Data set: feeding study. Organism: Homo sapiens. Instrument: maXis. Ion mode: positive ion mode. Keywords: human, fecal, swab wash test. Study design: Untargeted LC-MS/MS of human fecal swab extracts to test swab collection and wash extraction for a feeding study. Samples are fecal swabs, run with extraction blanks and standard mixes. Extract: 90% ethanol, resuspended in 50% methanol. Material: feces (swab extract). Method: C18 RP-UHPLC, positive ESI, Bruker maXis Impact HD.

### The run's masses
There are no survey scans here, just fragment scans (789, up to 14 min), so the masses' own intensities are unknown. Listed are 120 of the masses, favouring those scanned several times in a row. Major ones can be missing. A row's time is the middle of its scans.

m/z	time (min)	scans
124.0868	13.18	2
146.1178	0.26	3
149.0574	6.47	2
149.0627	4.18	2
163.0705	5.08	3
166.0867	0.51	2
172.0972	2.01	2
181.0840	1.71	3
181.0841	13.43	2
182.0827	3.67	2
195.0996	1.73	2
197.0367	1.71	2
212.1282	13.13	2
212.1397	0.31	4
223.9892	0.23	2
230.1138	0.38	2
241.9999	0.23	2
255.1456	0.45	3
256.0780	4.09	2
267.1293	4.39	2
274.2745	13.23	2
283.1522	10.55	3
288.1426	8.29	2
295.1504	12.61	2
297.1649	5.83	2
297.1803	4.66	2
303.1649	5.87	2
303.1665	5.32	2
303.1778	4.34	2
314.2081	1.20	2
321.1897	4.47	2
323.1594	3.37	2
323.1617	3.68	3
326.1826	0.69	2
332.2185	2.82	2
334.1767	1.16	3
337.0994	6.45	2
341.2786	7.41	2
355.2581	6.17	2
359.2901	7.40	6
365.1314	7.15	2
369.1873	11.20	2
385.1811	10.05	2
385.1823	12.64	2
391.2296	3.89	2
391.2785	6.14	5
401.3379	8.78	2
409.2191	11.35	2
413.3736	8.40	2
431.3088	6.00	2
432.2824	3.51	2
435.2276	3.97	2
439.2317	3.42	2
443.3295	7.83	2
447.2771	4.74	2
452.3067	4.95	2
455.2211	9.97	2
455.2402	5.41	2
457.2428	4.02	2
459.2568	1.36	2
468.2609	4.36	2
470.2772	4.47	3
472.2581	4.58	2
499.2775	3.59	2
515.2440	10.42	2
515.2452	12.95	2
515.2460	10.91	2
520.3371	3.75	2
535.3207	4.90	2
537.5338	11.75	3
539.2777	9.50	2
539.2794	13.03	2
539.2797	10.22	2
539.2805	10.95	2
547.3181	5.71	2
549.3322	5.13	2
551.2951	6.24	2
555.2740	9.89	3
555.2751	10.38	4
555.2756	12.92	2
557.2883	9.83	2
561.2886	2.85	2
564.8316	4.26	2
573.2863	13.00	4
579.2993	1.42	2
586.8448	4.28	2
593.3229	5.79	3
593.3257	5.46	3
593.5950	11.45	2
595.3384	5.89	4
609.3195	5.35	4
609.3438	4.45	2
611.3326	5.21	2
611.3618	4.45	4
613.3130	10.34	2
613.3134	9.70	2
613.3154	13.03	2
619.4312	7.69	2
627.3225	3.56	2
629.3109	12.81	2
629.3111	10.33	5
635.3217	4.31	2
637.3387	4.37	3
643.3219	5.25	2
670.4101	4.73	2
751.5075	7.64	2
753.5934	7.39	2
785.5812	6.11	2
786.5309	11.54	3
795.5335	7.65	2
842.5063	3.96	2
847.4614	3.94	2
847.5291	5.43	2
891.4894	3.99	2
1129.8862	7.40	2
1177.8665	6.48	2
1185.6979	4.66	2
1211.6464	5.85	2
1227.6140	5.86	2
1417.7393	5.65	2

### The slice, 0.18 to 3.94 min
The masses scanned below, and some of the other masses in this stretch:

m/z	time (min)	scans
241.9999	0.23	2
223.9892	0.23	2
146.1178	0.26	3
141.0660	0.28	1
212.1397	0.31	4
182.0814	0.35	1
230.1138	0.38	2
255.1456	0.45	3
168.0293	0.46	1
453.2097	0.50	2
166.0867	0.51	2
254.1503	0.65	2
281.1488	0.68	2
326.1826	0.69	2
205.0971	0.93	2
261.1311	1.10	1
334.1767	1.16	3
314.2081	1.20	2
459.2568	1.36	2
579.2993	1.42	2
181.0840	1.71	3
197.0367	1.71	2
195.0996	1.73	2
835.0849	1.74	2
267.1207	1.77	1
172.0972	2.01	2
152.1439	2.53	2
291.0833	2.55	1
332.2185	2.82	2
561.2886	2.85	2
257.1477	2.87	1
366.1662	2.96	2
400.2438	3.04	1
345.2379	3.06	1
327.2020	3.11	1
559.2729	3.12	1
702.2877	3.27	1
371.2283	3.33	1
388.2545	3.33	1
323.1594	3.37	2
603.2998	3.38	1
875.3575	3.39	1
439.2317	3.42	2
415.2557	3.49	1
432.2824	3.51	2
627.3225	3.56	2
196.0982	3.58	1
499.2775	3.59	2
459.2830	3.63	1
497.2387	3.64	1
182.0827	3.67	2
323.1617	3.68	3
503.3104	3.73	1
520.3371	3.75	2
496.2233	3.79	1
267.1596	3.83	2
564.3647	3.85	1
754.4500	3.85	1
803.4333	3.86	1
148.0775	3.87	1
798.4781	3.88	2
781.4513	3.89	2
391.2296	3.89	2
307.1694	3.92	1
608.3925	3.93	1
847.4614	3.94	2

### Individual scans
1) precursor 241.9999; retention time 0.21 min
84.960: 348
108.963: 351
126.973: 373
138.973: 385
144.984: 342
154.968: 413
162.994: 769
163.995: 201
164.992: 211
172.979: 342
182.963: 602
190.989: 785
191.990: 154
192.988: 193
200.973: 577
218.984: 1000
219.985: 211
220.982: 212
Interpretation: Likely inorganic or metal-containing ion.

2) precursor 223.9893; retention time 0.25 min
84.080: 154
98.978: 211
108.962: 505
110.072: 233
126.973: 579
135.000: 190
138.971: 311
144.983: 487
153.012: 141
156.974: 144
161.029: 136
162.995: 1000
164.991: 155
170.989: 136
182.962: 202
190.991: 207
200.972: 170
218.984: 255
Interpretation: Likely inorganic or metal-containing ion.

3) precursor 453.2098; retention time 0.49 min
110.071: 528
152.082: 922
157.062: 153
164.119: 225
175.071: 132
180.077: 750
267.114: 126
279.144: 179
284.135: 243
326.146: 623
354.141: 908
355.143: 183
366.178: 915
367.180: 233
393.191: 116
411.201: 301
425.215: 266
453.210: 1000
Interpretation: Losses from the precursor: CO to 425.215, C2H2O to 411.201, C2H4O2 to 393.191. No formula scored well. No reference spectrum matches.

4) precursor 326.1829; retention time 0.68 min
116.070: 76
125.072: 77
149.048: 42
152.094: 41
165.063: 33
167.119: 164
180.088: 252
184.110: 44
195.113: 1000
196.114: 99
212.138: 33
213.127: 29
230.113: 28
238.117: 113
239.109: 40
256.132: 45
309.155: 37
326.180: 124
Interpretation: Ion C14H24N5O4+, likely [M+H]+ of C14H23N5O4; structure open.
Chance of each structure for C14H23N5O4 [M+H]+: 0.10 NC(=O)CC(NC(=O)C1CCCN1C(=O)C1CCCN1)C(N)=O | 0.04 NCCCC1NC(=O)C2CCCN2C(=O)CNC(=O)CNC1=O (in silico) | 0.86 other
Peak assignments: m/z 116.070 C5H10NO2+ | m/z 125.072 C6H9N2O+ | m/z 167.119 C9H15N2O+ | m/z 180.088 C7H10N5O+ | m/z 195.113 C10H15N2O2+ | m/z 238.117 C11H16N3O3+ (C3H8N2O lost) | m/z 326.180 C14H24N5O4+ (precursor)

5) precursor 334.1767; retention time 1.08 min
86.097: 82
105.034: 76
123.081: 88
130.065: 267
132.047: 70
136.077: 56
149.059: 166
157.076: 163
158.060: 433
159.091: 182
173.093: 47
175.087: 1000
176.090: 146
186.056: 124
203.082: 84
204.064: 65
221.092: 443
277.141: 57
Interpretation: Ion C17H24N3O4+, likely [M+H]+ of C17H23N3O4; structure open. Likely class: Carboxylic acids and derivatives.
Chance of each structure for C17H23N3O4 [M+H]+: 0.11 CC(C)CC(NC(=O)C(N)CC1C(=O)Nc2ccccc21)C(=O)O | 0.04 CC(C)CC(N)C(=O)NC(CC1C(=O)Nc2ccccc21)C(=O)O (in silico) | 0.85 other
Peak assignments: m/z 86.097 C5H12N+ | m/z 105.034 C7H5O+ | m/z 130.065 C9H8N+ | m/z 136.077 C8H10NO+ | m/z 149.059 C9H9O2+ | m/z 157.076 C10H9N2+ | m/z 158.060 C10H8NO+ | m/z 159.091 C10H11N2+ | m/z 173.093 C7H13N2O3+ | m/z 175.087 C10H11N2O+ | m/z 186.056 C11H8NO2+ | m/z 203.082 C11H11N2O2+ | m/z 204.064 C11H10NO3+ | m/z 221.092 C11H13N2O3+ | m/z 277.141 C16H21O4+ (CH3N3 lost)

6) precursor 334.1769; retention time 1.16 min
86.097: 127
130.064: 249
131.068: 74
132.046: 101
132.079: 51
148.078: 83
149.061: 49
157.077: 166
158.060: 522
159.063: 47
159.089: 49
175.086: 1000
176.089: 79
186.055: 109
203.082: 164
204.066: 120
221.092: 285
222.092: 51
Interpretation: Ion C17H24N3O4+, likely [M+H]+ of C17H23N3O4; structure open. Likely class: Carboxylic acids and derivatives.
Chance of each structure for C17H23N3O4 [M+H]+: 0.11 CC(C)CC(NC(=O)C(N)CC1C(=O)Nc2ccccc21)C(=O)O | 0.04 CC(C)CC(N)C(=O)NC(CC1C(=O)Nc2ccccc21)C(=O)O (in silico) | 0.85 other
Peak assignments: m/z 86.097 C5H12N+ | m/z 130.064 C9H8N+ | m/z 132.046 C8H6NO+ | m/z 149.061 C9H9O2+ | m/z 157.077 C10H9N2+ | m/z 158.060 C10H8NO+ | m/z 175.086 C10H11N2O+ | m/z 186.055 C11H8NO2+ | m/z 203.082 C11H11N2O2+ | m/z 204.066 C11H10NO3+ | m/z 221.092 C11H13N2O3+

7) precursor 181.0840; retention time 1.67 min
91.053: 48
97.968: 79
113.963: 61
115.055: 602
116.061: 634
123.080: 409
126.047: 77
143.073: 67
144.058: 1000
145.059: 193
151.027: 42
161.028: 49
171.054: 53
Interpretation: Tentative formulas, best first: C10H13O3+ 0.45. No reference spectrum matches.

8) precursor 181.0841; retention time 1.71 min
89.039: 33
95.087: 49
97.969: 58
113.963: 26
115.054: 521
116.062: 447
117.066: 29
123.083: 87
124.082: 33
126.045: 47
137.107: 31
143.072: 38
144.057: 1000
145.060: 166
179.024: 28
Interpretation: Tentative formulas, best first: C10H13O3+ 0.41. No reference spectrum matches.

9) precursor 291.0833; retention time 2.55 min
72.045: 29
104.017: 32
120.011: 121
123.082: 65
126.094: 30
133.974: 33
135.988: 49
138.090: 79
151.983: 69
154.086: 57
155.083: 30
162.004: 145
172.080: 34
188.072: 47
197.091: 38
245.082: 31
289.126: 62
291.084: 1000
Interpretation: Tentative formulas, best first: C11H19N2O3S2+ 0.64. Top candidate: [M+H]+ of C11H18N2O3S2. If C11H19N2O3S2+: assigned ions: 197.091 C9H13N2O3+, 188.072 C8H14NO2S+, 172.080 C8H14NOS+, 162.004 C5H8NOS2+, 155.083 C7H11N2O2+, 154.086 C8H12NO2+, 151.983 C3H6NO2S2+, 138.090 C8H12NO+, 135.988 C3H6NOS2+, 133.974 C3H4NOS2+, 120.011 C3H6NO2S+, 104.017 C3H6NOS+, 72.045 C3H6NO+. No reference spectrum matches.

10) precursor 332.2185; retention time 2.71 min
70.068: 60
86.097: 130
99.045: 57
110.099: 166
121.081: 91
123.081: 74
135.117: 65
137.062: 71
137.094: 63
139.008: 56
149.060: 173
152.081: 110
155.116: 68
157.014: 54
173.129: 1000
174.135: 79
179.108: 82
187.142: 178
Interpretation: Ion C15H30N3O5+, likely [M+H]+ of C15H29N3O5; structure open. This scan alone may not settle the call.
Chance of each structure for C15H29N3O5 [M+H]+: 0.17 Thr-Val-Ile, CCC(C)C(NC(=O)C(NC(=O)C(N)C(C)O)C(C)C)C(=O)O | 0.16 Thr-Val-Leu, CC(C)CC(NC(=O)C(NC(=O)C(N)C(C)O)C(C)C)C(=O)O | 0.67 other
Peak assignments: m/z 86.097 C5H12N+ | m/z 99.045 C5H7O2+ | m/z 135.117 C10H15+ | m/z 149.060 C9H9O2+ | m/z 152.081 C7H10N3O+ | m/z 157.014 C6H5O5+ | m/z 173.129 C8H17N2O2+ | m/z 179.108 C11H15O2+ | m/z 187.142 C9H19N2O2+

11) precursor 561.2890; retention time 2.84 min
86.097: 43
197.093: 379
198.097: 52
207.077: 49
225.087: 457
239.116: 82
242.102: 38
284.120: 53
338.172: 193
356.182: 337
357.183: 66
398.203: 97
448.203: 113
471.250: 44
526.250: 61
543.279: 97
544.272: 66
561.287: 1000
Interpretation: Losses from the precursor: H2O to 543.279, H2O + NH3 to 526.250. By mass alone: 86.097 C5H12N+. No formula scored well. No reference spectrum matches.

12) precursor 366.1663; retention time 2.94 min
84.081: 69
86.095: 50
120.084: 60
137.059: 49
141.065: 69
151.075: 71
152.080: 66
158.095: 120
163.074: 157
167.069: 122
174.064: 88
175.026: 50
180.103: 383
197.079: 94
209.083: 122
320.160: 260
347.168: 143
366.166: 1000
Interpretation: Losses from the precursor: CH2O2 to 320.160. Tentative formulas, best first: C17H24N3O6+ 0.82. Top candidate: [M+H]+ of C17H23N3O6. If C17H24N3O6+: fragments: 320.160 C16H22N3O4+, 209.083 C11H13O4+, 180.103 C10H14NO2+, 163.074 C10H11O2+, 158.095 C11H12N+, 151.075 C9H11O2+, 141.065 C6H9N2O2+, 137.059 C8H9O2+, 86.095 C5H12N+, 84.081 C5H10N+. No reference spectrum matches.

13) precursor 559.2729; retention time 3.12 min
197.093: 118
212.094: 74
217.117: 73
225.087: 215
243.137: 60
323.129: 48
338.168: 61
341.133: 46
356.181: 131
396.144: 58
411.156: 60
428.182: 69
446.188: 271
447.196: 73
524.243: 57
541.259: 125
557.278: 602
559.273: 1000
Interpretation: Losses from the precursor: H2O to 541.259. No formula scored well. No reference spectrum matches.

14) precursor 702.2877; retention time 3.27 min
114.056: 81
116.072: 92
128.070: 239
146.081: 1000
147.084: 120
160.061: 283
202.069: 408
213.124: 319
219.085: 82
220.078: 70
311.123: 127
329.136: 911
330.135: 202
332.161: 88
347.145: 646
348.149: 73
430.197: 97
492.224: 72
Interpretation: By mass alone: 146.081 C6H12NO3+, 116.072 C5H10NO2+, 114.056 C5H8NO2+. No formula scored well. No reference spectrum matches.

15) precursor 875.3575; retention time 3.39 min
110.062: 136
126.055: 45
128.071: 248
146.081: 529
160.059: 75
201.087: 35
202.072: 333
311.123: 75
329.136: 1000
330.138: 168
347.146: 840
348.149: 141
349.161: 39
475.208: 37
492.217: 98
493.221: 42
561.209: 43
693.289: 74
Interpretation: By mass alone: 146.081 C6H12NO3+, 110.062 C6H8NO+. No formula scored well. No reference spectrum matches.

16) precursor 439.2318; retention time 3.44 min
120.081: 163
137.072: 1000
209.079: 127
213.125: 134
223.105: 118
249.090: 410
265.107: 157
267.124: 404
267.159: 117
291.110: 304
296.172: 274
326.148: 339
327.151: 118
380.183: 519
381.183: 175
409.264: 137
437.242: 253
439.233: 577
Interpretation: No formula scored well. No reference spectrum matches.

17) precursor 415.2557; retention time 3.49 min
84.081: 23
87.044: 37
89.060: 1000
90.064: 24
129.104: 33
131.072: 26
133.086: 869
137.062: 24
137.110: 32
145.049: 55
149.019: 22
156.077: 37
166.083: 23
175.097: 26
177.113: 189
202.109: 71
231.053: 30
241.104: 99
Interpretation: [M+H]+ of C18H38O10: Nonaethylene glycol, OCCOCCOCCOCCOCCOCCOCCOCCOCCO. Likely class: Organooxygen compounds.
Chance of each structure for C18H38O10 [M+H]+: 0.92 Nonaethylene glycol, OCCOCCOCCOCCOCCOCCOCCOCCOCCO | 0.08 other
Peak assignments: m/z 89.060 C4H9O2+ from *CCOCCO | m/z 133.086 C6H13O3+ from *CCOCCOCCO | m/z 145.049 C6H9O4+ | m/z 177.113 C8H17O4+ from *CCOCCOCCOCCO

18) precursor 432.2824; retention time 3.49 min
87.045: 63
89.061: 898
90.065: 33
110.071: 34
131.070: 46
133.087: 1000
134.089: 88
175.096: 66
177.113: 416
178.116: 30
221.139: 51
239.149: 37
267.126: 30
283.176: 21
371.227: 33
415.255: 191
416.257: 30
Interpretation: Comes out with scan 17, and together they fit one molecule, C18H38O10, as [M+H]+ there and [M+NH4]+ here. Likely Nonaethylene glycol, OCCOCCOCCOCCOCCOCCOCCOCCOCCO (C18H38O10, [M+NH4]+). Likely class: Organooxygen compounds.
Chance of each structure for C18H38O10 [M+NH4]+: 0.86 Nonaethylene glycol, OCCOCCOCCOCCOCCOCCOCCOCCOCCO | 0.14 other
Peak assignments: m/z 87.045 C4H7O2+ | m/z 89.061 C4H9O2+ from *CCOCCO | m/z 131.070 C6H11O3+ | m/z 133.087 C6H13O3+ from *CCOCCOCCO | m/z 175.096 C8H15O4+ | m/z 177.113 C8H17O4+ from *CCOCCOCCOCCO | m/z 221.139 C10H21O5+ from *CCOCCOCCOCCOCCO | m/z 415.255 C18H39O10+ (NH3 lost)

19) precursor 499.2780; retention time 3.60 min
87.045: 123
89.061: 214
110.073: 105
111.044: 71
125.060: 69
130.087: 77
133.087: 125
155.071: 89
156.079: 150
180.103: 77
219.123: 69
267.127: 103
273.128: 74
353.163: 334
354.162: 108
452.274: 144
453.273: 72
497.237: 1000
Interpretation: Tentative composition C22H43O12+. This scan alone may not settle the call.

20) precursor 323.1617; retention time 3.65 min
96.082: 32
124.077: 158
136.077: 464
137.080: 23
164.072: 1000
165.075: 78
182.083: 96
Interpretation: Tentative composition C16H23N2O5+.
Peak assignments: m/z 124.077 C7H10NO+ | m/z 136.077 C8H10NO+ | m/z 164.072 C9H10NO2+ | m/z 182.083 C9H12NO3+

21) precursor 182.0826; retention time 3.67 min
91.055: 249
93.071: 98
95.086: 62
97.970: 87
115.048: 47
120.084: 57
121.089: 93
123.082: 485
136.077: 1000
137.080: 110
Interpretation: Ion C9H12NO3+, likely [M+H]+ of C9H11NO3; structure open. This scan alone may not settle the call.
Peak assignments: m/z 91.055 C7H7+ (C2H5NO3 lost) | m/z 93.071 C7H9+ (C2H3NO3 lost) | m/z 95.086 C7H11+ (C2HNO3 lost) | m/z 136.077 C8H10NO+ (CH2O2 lost)

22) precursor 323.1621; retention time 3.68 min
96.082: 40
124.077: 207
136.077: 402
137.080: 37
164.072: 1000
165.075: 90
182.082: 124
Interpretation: Tentative composition C16H23N2O5+.
Peak assignments: m/z 96.082 C6H10N+ | m/z 124.077 C7H10NO+ | m/z 136.077 C8H10NO+ | m/z 164.072 C9H10NO2+ | m/z 182.082 C9H12NO3+

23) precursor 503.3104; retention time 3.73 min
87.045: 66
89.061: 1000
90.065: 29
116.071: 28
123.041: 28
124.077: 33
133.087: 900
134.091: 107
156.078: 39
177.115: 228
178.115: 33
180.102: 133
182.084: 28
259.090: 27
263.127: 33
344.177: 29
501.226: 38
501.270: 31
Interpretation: Likely undecaethylene glycol, OCCOCCOCCOCCOCCOCCOCCOCCOCCOCCOCCO (C22H46O12, [M+H]+). This scan alone may not settle the call.
Chance of each structure for C22H46O12 [M+H]+: 0.79 undecaethylene glycol, OCCOCCOCCOCCOCCOCCOCCOCCOCCOCCOCCO | 0.21 other
Peak assignments: m/z 87.045 C4H7O2+ | m/z 89.061 C4H9O2+ from *CCOCCO | m/z 133.087 C6H13O3+ from *CCOCCOCCO

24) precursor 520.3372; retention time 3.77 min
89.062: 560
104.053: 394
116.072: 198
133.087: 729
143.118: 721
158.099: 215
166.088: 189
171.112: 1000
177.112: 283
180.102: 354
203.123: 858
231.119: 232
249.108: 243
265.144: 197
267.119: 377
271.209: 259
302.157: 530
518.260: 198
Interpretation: Elutes with scan 23, and the two masses fit one molecule, C22H46O12, as [M+H]+ there and [M+NH4]+ here. That would make the ion C22H50NO12+.

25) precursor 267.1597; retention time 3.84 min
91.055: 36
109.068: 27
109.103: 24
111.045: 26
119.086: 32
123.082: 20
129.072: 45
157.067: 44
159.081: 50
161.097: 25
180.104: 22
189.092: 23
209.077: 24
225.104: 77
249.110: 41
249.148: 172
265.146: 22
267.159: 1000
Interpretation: Ion formula C15H23O4+; adduct and structure open.

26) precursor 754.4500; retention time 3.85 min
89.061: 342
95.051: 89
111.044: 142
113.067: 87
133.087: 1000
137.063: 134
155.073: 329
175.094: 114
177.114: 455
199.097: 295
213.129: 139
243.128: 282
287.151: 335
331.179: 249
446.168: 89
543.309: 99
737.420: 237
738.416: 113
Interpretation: Losses from the precursor: NH3 to 737.420. By mass alone: 89.061 C4H9O2+. No formula scored well. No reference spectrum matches.

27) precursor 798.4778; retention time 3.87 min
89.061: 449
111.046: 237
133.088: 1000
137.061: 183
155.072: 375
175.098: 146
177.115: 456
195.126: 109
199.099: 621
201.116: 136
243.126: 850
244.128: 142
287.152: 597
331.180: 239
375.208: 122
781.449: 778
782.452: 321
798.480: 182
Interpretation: Losses from the precursor: NH3 to 781.449. By mass alone: 111.046 C6H7O2+, 89.061 C4H9O2+. No formula scored well. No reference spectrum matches.

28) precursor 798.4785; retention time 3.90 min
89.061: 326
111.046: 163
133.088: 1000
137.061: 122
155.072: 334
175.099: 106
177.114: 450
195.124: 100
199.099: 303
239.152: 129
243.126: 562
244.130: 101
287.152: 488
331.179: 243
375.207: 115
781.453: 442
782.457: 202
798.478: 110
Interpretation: Losses from the precursor: NH3 to 781.453. By mass alone: 89.061 C4H9O2+. No formula scored well. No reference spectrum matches.

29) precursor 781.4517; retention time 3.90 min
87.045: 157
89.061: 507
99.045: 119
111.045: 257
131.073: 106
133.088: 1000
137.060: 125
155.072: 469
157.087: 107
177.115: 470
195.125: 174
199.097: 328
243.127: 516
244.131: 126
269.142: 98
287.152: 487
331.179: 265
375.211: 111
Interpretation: By mass alone: 111.045 C6H7O2+, 89.061 C4H9O2+, 87.045 C4H7O2+. No formula scored well. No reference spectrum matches.

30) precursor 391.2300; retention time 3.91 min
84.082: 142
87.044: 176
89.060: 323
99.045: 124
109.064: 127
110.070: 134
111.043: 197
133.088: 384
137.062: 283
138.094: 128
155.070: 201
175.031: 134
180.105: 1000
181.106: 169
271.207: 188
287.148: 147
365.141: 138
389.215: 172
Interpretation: By mass alone: 99.045 C5H7O2+, 89.060 C4H9O2+, 87.044 C4H7O2+, 84.082 C5H10N+. No formula scored well. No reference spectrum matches.

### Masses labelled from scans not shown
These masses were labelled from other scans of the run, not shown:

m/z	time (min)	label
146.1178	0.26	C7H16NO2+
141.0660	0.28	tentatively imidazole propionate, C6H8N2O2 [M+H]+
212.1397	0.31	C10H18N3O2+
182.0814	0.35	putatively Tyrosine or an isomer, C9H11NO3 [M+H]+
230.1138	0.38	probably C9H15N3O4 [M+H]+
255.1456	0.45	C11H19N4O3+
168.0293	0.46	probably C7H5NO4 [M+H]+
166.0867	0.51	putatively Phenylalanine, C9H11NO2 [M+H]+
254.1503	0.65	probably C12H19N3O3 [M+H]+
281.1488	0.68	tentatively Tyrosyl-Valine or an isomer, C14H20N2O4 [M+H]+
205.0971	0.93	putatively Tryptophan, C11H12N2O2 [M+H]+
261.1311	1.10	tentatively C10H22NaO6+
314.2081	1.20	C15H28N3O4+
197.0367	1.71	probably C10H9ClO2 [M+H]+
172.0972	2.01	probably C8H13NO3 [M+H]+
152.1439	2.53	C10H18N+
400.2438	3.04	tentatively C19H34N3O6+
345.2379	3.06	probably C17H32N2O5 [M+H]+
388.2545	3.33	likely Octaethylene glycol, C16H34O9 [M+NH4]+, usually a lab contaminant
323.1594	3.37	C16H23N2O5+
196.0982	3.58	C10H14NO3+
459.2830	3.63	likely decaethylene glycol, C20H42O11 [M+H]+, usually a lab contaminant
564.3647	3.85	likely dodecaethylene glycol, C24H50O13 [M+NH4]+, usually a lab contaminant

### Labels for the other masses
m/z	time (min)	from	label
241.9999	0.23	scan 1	probably an inorganic or metal-containing ion
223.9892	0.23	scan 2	probably an inorganic or metal-containing ion
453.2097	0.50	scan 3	no label
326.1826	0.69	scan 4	probably C14H23N5O4 [M+H]+
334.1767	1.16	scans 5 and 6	probably C17H23N3O4 [M+H]+
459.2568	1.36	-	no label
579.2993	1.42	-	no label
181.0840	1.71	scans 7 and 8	no label
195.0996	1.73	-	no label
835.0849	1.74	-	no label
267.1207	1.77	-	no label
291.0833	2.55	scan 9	no label
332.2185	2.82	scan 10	probably C15H29N3O5 [M+H]+
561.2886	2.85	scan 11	no label
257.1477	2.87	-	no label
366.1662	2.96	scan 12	no label
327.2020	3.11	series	probably a PEG-type polymer or detergent, in a series 44.026 Da apart in neutral mass
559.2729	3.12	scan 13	no label
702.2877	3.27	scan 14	no label
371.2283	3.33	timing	probably [M+H]+ of the molecule that gives 388.2545 (likely Octaethylene glycol), usually a lab contaminant
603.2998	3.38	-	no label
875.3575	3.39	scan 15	no label
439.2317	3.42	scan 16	no label
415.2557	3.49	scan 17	Nonaethylene glycol, C18H38O10 [M+H]+, usually a lab contaminant
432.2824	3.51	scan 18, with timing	probably [M+NH4]+ of the molecule that gives 415.2557 (Nonaethylene glycol), usually a lab contaminant
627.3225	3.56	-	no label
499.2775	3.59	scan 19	tentatively C22H43O12+
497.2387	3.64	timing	probably [M+K]+ of the molecule that gives 459.2830 (likely decaethylene glycol), usually a lab contaminant
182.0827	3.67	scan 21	probably C9H11NO3 [M+H]+
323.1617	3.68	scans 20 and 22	tentatively C16H23N2O5+
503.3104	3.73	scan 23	likely undecaethylene glycol, C22H46O12 [M+H]+, usually a lab contaminant
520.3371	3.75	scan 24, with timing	probably [M+NH4]+ of the molecule that gives 503.3104 (likely undecaethylene glycol), usually a lab contaminant
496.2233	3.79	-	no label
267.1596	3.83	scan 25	probably C15H23O4+
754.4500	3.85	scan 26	no label
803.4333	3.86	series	probably a PEG-type polymer or detergent, in a series 44.026 Da apart in neutral mass
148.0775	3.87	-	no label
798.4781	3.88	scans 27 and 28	no label
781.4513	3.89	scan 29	no label
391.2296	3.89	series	probably a PEG-type polymer or detergent, in a series 44.026 Da apart in neutral mass
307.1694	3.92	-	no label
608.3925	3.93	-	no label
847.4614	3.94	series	probably a PEG-type polymer or detergent, in a series 44.026 Da apart in neutral mass

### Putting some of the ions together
- At 3.33 min, 2 masses probably come from one molecule, likely Octaethylene glycol (C16H34O9), usually a lab contaminant: 388.2545 [M+NH4]+ and 371.2283 [M+H]+.
- At 3.49 min, 2 masses probably come from one molecule, Nonaethylene glycol (C18H38O10), usually a lab contaminant: 415.2557 [M+H]+ and 432.2824 [M+NH4]+.
- At 3.63 min, 2 masses probably come from one molecule, likely decaethylene glycol (C20H42O11), usually a lab contaminant: 459.2830 [M+H]+ and 497.2387 [M+K]+.
- At 3.73 min, 2 masses probably come from one molecule, likely undecaethylene glycol (C22H46O12), usually a lab contaminant: 503.3104 [M+H]+ and 520.3371 [M+NH4]+.